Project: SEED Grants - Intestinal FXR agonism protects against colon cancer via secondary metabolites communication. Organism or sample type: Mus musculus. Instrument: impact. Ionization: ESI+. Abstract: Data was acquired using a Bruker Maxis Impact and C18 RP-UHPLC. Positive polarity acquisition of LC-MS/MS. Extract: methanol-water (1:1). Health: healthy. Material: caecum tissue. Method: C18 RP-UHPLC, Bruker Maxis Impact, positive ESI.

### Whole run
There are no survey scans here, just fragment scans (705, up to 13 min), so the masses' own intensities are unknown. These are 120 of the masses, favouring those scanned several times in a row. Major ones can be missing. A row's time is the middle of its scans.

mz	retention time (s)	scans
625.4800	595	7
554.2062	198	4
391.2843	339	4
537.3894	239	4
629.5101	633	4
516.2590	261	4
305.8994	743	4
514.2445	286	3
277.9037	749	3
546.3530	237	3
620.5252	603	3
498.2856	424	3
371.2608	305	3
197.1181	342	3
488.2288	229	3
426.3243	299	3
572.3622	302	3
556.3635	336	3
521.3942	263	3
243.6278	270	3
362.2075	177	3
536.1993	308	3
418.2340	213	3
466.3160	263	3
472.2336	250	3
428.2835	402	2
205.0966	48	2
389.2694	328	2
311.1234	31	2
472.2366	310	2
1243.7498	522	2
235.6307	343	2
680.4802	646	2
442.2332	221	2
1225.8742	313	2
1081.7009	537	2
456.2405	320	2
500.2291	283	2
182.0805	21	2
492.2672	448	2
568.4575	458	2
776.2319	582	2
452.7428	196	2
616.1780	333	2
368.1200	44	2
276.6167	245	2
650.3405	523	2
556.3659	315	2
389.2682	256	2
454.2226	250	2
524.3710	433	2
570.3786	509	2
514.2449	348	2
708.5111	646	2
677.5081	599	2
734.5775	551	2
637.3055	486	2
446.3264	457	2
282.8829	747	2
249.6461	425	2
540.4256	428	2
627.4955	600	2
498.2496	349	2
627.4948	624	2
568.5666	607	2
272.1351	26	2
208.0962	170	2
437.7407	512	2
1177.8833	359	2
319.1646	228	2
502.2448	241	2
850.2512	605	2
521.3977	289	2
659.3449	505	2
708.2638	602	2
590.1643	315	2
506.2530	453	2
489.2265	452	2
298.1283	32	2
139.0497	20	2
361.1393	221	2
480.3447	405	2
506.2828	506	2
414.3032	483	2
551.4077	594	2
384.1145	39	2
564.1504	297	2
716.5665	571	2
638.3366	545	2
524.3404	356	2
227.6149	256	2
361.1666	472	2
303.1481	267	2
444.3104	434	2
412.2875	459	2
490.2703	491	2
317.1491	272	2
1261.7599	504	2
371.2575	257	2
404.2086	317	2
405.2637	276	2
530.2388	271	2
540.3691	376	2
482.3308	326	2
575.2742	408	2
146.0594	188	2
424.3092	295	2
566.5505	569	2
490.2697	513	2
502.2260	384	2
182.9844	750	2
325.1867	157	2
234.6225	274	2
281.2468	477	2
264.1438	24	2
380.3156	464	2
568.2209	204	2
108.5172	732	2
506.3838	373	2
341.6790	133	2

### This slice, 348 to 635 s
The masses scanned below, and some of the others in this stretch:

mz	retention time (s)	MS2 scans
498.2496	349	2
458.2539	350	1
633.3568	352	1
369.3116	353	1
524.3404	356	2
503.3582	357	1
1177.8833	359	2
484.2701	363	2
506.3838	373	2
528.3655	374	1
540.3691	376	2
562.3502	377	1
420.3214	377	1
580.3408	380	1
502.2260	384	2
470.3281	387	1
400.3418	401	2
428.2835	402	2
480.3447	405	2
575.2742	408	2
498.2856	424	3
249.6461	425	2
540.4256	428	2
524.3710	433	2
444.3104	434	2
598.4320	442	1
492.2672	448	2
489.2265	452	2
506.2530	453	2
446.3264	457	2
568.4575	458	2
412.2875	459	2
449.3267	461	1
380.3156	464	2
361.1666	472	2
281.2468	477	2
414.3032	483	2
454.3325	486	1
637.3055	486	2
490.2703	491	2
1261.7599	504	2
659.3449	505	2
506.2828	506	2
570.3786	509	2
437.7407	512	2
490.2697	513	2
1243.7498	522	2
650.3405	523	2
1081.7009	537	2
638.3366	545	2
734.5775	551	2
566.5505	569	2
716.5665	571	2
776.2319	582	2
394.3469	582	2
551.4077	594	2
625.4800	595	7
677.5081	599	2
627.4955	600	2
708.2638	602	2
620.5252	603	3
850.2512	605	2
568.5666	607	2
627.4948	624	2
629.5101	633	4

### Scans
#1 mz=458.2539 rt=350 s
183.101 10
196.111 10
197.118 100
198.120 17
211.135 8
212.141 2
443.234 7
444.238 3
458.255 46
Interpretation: Tentative composition C26H36NO6+. A better scan would help confirm this.
Peak assignments: 183.101 C10H15O3+; 196.111 C14H14N+; 197.118 C11H17O3+; 458.255 C26H36NO6+ (precursor)

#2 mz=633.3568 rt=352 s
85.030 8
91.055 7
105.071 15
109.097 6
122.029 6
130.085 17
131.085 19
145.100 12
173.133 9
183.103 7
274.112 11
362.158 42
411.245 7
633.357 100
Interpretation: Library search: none. No formula scored well. Small ions: 131.085 C10H11+.

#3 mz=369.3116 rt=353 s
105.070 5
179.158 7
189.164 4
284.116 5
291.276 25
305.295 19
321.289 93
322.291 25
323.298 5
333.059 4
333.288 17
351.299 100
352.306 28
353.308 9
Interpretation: Likely formula C21H40N2O3 ([M+H]+, ion C21H41N2O3+).
Peak assignments: 105.070 C8H9+; 189.164 C14H21+; 305.295 C20H37N2+ (loss of CH2O2 + H2O); 321.289 C20H37N2O+ (loss of CH4O2); 333.288 C21H37N2O+ (loss of 2 H2O); 351.299 C21H39N2O2+ (loss of H2O)

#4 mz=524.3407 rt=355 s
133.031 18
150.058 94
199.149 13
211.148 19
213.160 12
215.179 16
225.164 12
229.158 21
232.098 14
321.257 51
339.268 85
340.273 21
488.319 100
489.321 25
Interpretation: Level 2: Met-DCA | C29H49NO5S | [M+H]+ | S(C)CCC(NC(=O)CCC(C)C1CCC2C3CCC4CC(O)CCC4(C)C3CC(O)C12C)C(=O)O.
Peak assignments: 133.031 C5H9O2S+ from *C(CCSC)C(=O)O; 150.058 C5H12NO2S+ from *NC(CCSC)C(=O)O; 199.149 C15H19+; 211.148 C16H19+; 215.179 C16H23+; 225.164 C17H21+; 229.158 C16H21O+; 232.098 C10H18NO3S+ from *C(C)CCC(=O)NC(CCSC)C(=O)O; 339.268 C24H35O+; 488.319 C29H46NO3S+ (loss of 2 H2O)

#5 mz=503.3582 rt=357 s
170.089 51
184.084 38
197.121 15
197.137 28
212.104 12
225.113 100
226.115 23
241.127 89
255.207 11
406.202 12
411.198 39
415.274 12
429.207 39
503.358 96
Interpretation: The ion is C28H47N4O4+. A better scan would help confirm this.

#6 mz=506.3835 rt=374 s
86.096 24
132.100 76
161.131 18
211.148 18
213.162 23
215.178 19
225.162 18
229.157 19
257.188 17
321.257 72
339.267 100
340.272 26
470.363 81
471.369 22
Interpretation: The ion is C30H52NO5+.

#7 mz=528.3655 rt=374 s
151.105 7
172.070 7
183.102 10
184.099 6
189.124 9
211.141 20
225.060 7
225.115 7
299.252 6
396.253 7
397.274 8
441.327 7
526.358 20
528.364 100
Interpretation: Tentative composition C30H51NNaO5+. A better scan would help confirm this.

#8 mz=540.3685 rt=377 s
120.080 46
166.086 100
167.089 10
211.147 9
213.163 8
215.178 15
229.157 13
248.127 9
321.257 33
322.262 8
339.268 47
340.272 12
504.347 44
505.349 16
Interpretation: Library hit: Phe-DCA; C33H49NO5; [M+H]+; CC(CCC(=O)NC(Cc1ccccc1)C(=O)O)C1CCC2C3CCC4CC(O)CCC4(C)C3CC(O)C12C. Could also be Phenylalanine conjugated chenodeoxycholic acid (CC(CCC(=O)NC(Cc1ccccc1)C(=O)O)C1CCC2C3C(O)CC4CC(O)CCC4(C)C3CCC12C).
Peak assignments: 120.080 C8H10N+; 166.086 C9H12NO2+; 211.147 C16H19+; 213.163 C16H21+; 215.178 C16H23+; 229.157 C16H21O+; 248.127 C14H18NO3+; 321.257 C24H33+; 339.268 C24H35O+; 504.347 C33H46NO3+ (loss of 2 H2O)

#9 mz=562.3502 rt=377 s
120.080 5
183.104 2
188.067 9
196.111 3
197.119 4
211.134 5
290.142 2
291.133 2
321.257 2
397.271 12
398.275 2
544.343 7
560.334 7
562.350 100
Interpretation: Elutes with scan 8, and together they fit one molecule, C33H49NO5, as [M+H]+ there and [M+Na]+ here. From this scan alone: Tentatively Phenylalanine conjugated chenodeoxycholic acid, CC(CCC(=O)NC(Cc1ccccc1)C(=O)O)C1CCC2C3C(O)CC4CC(O)CCC4(C)C3CCC12C or a related isomer (C33H49NO5, [M+Na]+). Likely class: Steroids and steroid derivatives.
Chance of each structure for C33H49NO5 [M+Na]+: Phenylalanine conjugated chenodeoxycholic acid, CC(CCC(=O)NC(Cc1ccccc1)C(=O)O)C1CCC2C3C(O)CC4CC(O)CCC4(C)C3CCC12C (0.10); Phe-DCA, CC(CCC(=O)NC(Cc1ccccc1)C(=O)O)C1CCC2C3CCC4CC(O)CCC4(C)C3CC(O)C12C (0.06); not listed (0.84)
Peak assignments: 120.080 C8H10N+; 183.104 C13H13N+•; 188.067 C9H11NNaO2+; 196.111 C14H14N+; 197.119 C14H15N+•; 321.257 C24H33+; 562.350 C33H49NNaO5+ (precursor)

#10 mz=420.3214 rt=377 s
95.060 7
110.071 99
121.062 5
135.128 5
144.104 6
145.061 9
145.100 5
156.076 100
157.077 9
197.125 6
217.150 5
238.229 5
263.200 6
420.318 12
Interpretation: A weak lead: FA 18:1 amide of histidine, C24H41N3O3, [M+H]+.
Peak assignments: 95.060 C5H7N2+; 110.071 C5H8N3+; 145.061 C5H9N2O3+; 145.100 C11H13+; 156.076 C6H10N3O2+; 263.200 C17H27O2+; 420.318 C24H42N3O3+ (precursor)

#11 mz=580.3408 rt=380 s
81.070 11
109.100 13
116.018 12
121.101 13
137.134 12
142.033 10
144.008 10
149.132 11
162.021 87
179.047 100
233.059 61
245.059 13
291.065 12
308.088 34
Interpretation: Tentatively CC(C)=CCCC(C)=CCCC(C)=CCCC(C)=CCSCC(NC(=O)CCC(N)C(=O)O)C(=O)NCC(=O)O or a related isomer (C30H49N3O6S, [M+H]+). Likely class: Carboxylic acids and derivatives.
Peak assignments: 81.070 C6H9+; 121.101 C9H13+; 142.033 C6H8NOS+; 149.132 C11H17+; 162.021 C5H8NO3S+

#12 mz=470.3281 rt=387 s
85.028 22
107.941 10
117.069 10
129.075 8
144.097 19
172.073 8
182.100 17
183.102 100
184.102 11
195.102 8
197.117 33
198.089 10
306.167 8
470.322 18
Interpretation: Tentative composition C29H44NO4+. A better scan would help confirm this.
Peak assignments: 85.028 C4H5O2+; 117.069 C9H9+; 183.102 C10H15O3+; 195.102 C11H15O3+; 197.117 C11H17O3+; 306.167 C17H24NO4+; 470.322 C29H44NO4+ (precursor)

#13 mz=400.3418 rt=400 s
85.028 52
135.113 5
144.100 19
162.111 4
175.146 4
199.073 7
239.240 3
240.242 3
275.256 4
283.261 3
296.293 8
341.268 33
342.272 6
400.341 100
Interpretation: The ion is C23H46NO4+. Likely class: Fatty Acyls.
Peak assignments: 85.028 C4H5O2+; 275.256 C16H35O3+; 283.261 C18H35O2+; 296.293 C19H38NO+; 341.268 C20H37O4+ (loss of C3H9N); 400.341 C23H46NO4+ (precursor)

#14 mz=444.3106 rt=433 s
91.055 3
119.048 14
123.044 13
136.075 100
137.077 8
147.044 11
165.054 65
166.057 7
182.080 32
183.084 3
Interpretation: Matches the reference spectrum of FA 18:2 amide of tyrosine: C27H41NO4, ion [M+H]+. (N-acyl amide).
Peak assignments: 91.055 C7H7+; 119.048 C8H7O+; 123.044 C7H7O2+; 136.075 C8H10NO+; 147.044 C9H7O2+; 165.054 C9H9O3+; 182.080 C9H12NO3+

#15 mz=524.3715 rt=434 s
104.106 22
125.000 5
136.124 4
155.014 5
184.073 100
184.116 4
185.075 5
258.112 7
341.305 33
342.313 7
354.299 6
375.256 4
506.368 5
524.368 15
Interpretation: LPC 18:0, C26H54NO7P, [M+H]+; lysophosphatidylcholine by its class-specific fragments.
Peak assignments: 104.106 C5H14NO+; 125.000 C2H6O4P+; 184.073 C5H15NO4P+; 341.305 C21H41O3+; 342.313 C24H40N+; 354.299 C21H40NO3+; 524.368 C26H55NO7P+ (precursor)

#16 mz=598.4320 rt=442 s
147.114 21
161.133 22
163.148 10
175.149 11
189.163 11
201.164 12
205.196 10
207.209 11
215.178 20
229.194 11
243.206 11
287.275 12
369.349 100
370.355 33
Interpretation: Tentative composition C33H60NO8+. Likely class: Steroids and steroid derivatives.
Chance of each structure for C33H56O8 [M+NH4]+: CC(C)CCCC(C)C1CCC2C3C(O)C(O)=C4CC(OC5OC(CO)C(O)C(O)C5O)CCC4(C)C3CCC12C (0.07); CC(C)CCCC(C)C1CCC2C3CCC4CC(OC5OC(C(=O)O)C(O)C(O)C5O)CCC4(C)C3CC(O)C12C (in silico) (0.06); not listed (0.87)
Peak assignments: 161.133 C12H17+; 163.148 C12H19+; 189.163 C14H21+; 201.164 C15H21+; 207.209 C15H27+; 215.178 C16H23+; 229.194 C17H25+; 369.349 C27H45+

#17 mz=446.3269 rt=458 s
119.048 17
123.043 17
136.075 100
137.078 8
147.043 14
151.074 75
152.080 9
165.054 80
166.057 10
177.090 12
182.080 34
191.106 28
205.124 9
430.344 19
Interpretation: The ion is C27H44NO4+. Likely class: Carboxylic acids and derivatives.
Peak assignments: 119.048 C8H7O+; 123.043 C7H7O2+; 136.075 C8H10NO+; 147.043 C9H7O2+; 151.074 C9H11O2+; 165.054 C9H9O3+; 177.090 C11H13O2+; 182.080 C9H12NO3+; 191.106 C12H15O2+

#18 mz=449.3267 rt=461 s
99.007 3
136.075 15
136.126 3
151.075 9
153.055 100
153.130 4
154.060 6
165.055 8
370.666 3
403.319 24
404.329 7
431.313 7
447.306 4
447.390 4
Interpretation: Tentative composition C27H45O5+.

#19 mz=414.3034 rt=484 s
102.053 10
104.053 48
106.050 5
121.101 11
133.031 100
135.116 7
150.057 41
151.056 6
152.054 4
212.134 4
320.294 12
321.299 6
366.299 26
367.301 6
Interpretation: [M+H]+ of C23H43NO3S. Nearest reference: FA 18:1 amide of methionine; the fit is partial. Belongs to N-acyl amide.
Peak assignments: 104.053 C4H10NS+; 106.050 C3H8NO3+; 121.101 C9H13+; 133.031 C5H9O2S+; 135.116 C10H15+; 150.057 C5H12NO2S+; 151.056 C9H11S+; 320.294 C21H38NO+ (loss of C2H6O2S); 366.299 C22H40NO3+ (loss of CH4S)

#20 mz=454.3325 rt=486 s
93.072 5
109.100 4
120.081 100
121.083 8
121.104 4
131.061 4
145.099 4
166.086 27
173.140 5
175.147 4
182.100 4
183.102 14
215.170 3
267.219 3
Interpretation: Likely formula C29H43NO3 ([M+H]+, ion C29H44NO3+). A better scan would help confirm this.
Peak assignments: 120.081 C8H10N+; 166.086 C9H12NO2+

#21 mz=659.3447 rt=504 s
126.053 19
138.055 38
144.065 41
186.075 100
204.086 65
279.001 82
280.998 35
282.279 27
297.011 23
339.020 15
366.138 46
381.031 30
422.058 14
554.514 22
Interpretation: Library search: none. No formula scored well. Small ions: 144.065 C6H10NO3+, 138.055 C7H8NO2+.

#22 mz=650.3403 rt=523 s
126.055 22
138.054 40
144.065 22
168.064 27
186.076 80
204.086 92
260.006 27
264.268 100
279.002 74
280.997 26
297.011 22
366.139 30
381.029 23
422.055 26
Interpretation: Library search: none. No formula scored well. Small ions: 144.065 C6H10NO3+, 126.055 C6H8NO2+.

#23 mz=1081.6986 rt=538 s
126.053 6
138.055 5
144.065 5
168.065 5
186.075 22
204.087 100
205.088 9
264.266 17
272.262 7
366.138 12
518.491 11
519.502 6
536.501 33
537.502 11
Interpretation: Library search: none. No formula scored well. Small ions: 144.065 C6H10NO3+, 138.055 C7H8NO2+.

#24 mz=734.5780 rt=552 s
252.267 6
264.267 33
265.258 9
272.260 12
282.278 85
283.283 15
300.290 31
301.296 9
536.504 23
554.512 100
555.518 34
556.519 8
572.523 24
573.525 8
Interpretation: Likely formula C40H79NO10 ([M+H]+, ion C40H80NO10+). Likely class: Sphingolipids.
Peak assignments: 252.267 C17H34N+; 264.267 C18H34N+; 282.278 C18H36NO+; 300.290 C18H38NO2+; 536.504 C34H66NO3+; 554.512 C34H68NO4+; 572.523 C34H70NO5+

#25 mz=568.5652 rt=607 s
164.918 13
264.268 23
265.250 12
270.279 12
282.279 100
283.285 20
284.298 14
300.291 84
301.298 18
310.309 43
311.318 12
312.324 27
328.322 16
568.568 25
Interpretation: The ion is C36H74NO3+.
Peak assignments: 264.268 C18H34N+; 265.250 C18H33O+; 270.279 C17H36NO+; 282.279 C18H36NO+; 300.291 C18H38NO2+; 310.309 C20H40NO+; 312.324 C20H42NO+; 328.322 C20H42NO2+; 568.568 C36H74NO3+ (precursor)

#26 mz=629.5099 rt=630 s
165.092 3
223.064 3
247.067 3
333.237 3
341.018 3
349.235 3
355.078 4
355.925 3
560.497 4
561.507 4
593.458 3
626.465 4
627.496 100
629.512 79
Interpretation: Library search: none. Candidate ion formulas, none certain: C35H69N2O7+ 0.19.

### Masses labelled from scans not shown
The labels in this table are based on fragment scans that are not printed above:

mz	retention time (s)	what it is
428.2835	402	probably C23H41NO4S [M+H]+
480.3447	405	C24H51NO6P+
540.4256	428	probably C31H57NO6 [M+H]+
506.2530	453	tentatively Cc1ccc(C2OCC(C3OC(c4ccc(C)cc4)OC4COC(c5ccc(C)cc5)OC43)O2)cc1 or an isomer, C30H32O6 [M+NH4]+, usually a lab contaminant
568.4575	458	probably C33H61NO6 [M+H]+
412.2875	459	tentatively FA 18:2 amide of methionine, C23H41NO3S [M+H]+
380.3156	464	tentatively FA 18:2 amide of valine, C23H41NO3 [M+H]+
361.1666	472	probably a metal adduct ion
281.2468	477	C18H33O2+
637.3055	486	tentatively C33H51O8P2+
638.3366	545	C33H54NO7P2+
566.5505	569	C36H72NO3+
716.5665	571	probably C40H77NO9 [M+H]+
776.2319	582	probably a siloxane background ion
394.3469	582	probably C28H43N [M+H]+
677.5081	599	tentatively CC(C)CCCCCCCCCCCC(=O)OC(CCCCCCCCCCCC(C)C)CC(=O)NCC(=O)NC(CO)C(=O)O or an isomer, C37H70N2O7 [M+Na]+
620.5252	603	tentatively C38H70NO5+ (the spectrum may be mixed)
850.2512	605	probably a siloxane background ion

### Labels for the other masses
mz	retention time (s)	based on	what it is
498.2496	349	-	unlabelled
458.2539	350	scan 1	tentatively C26H36NO6+
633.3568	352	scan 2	unlabelled
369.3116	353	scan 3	probably C21H40N2O3 [M+H]+
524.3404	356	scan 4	putatively Met-DCA, C29H49NO5S [M+H]+
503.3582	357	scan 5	probably C28H47N4O4+
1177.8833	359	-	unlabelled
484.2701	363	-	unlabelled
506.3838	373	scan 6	probably C30H52NO5+
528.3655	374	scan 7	tentatively C30H51NNaO5+
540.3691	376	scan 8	putatively Phe-DCA or an isomer, C33H49NO5 [M+H]+
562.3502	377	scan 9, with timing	tentatively Phenylalanine conjugated chenodeoxycholic acid or an isomer, C33H49NO5 [M+Na]+, though it may just be [M+Na]+ of the molecule that gives 540.3691 (putatively Phe-DCA or an isomer)
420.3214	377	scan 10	tentatively FA 18:1 amide of histidine, C24H41N3O3 [M+H]+
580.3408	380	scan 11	tentatively CC(C)=CCCC(C)=CCCC(C)=CCCC(C)=CCSCC(NC(=O)CCC(N)C(=O)O)C(=O)NCC(=O)O or an isomer, C30H49N3O6S [M+H]+
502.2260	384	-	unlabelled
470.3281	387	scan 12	tentatively C29H44NO4+
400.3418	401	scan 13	C23H46NO4+
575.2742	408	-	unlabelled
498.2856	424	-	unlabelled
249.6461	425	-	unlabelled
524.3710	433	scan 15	LPC 18:0, C26H54NO7P [M+H]+
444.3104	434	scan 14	putatively FA 18:2 amide of tyrosine, C27H41NO4 [M+H]+
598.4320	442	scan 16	tentatively C33H60NO8+
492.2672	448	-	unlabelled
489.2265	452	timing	probably [M+H]+ of the molecule that gives 506.2530 (C30H32O6), usually a lab contaminant
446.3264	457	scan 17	C27H44NO4+
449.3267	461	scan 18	tentatively C27H45O5+
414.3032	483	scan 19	tentatively FA 18:1 amide of methionine or an isomer, C23H43NO3S [M+H]+
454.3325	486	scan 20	probably C29H43NO3 [M+H]+
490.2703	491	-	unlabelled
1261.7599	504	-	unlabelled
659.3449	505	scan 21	unlabelled
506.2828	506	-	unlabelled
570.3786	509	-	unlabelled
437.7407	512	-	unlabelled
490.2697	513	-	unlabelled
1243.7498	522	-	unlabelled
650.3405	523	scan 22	unlabelled
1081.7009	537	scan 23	unlabelled
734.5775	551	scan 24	probably C40H79NO10 [M+H]+
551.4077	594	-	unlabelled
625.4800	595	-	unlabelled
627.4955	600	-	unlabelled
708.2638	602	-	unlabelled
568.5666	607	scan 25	C36H74NO3+
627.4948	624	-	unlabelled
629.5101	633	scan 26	unlabelled

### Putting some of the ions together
- At 453 s, 2 masses probably come from one molecule, tentatively Cc1ccc(C2OCC(C3OC(c4ccc(C)cc4)OC4COC(c5ccc(C)cc5)OC43)O2)cc1 or an isomer (C30H32O6), usually a lab contaminant: 506.2530 [M+NH4]+ and 489.2265 [M+H]+.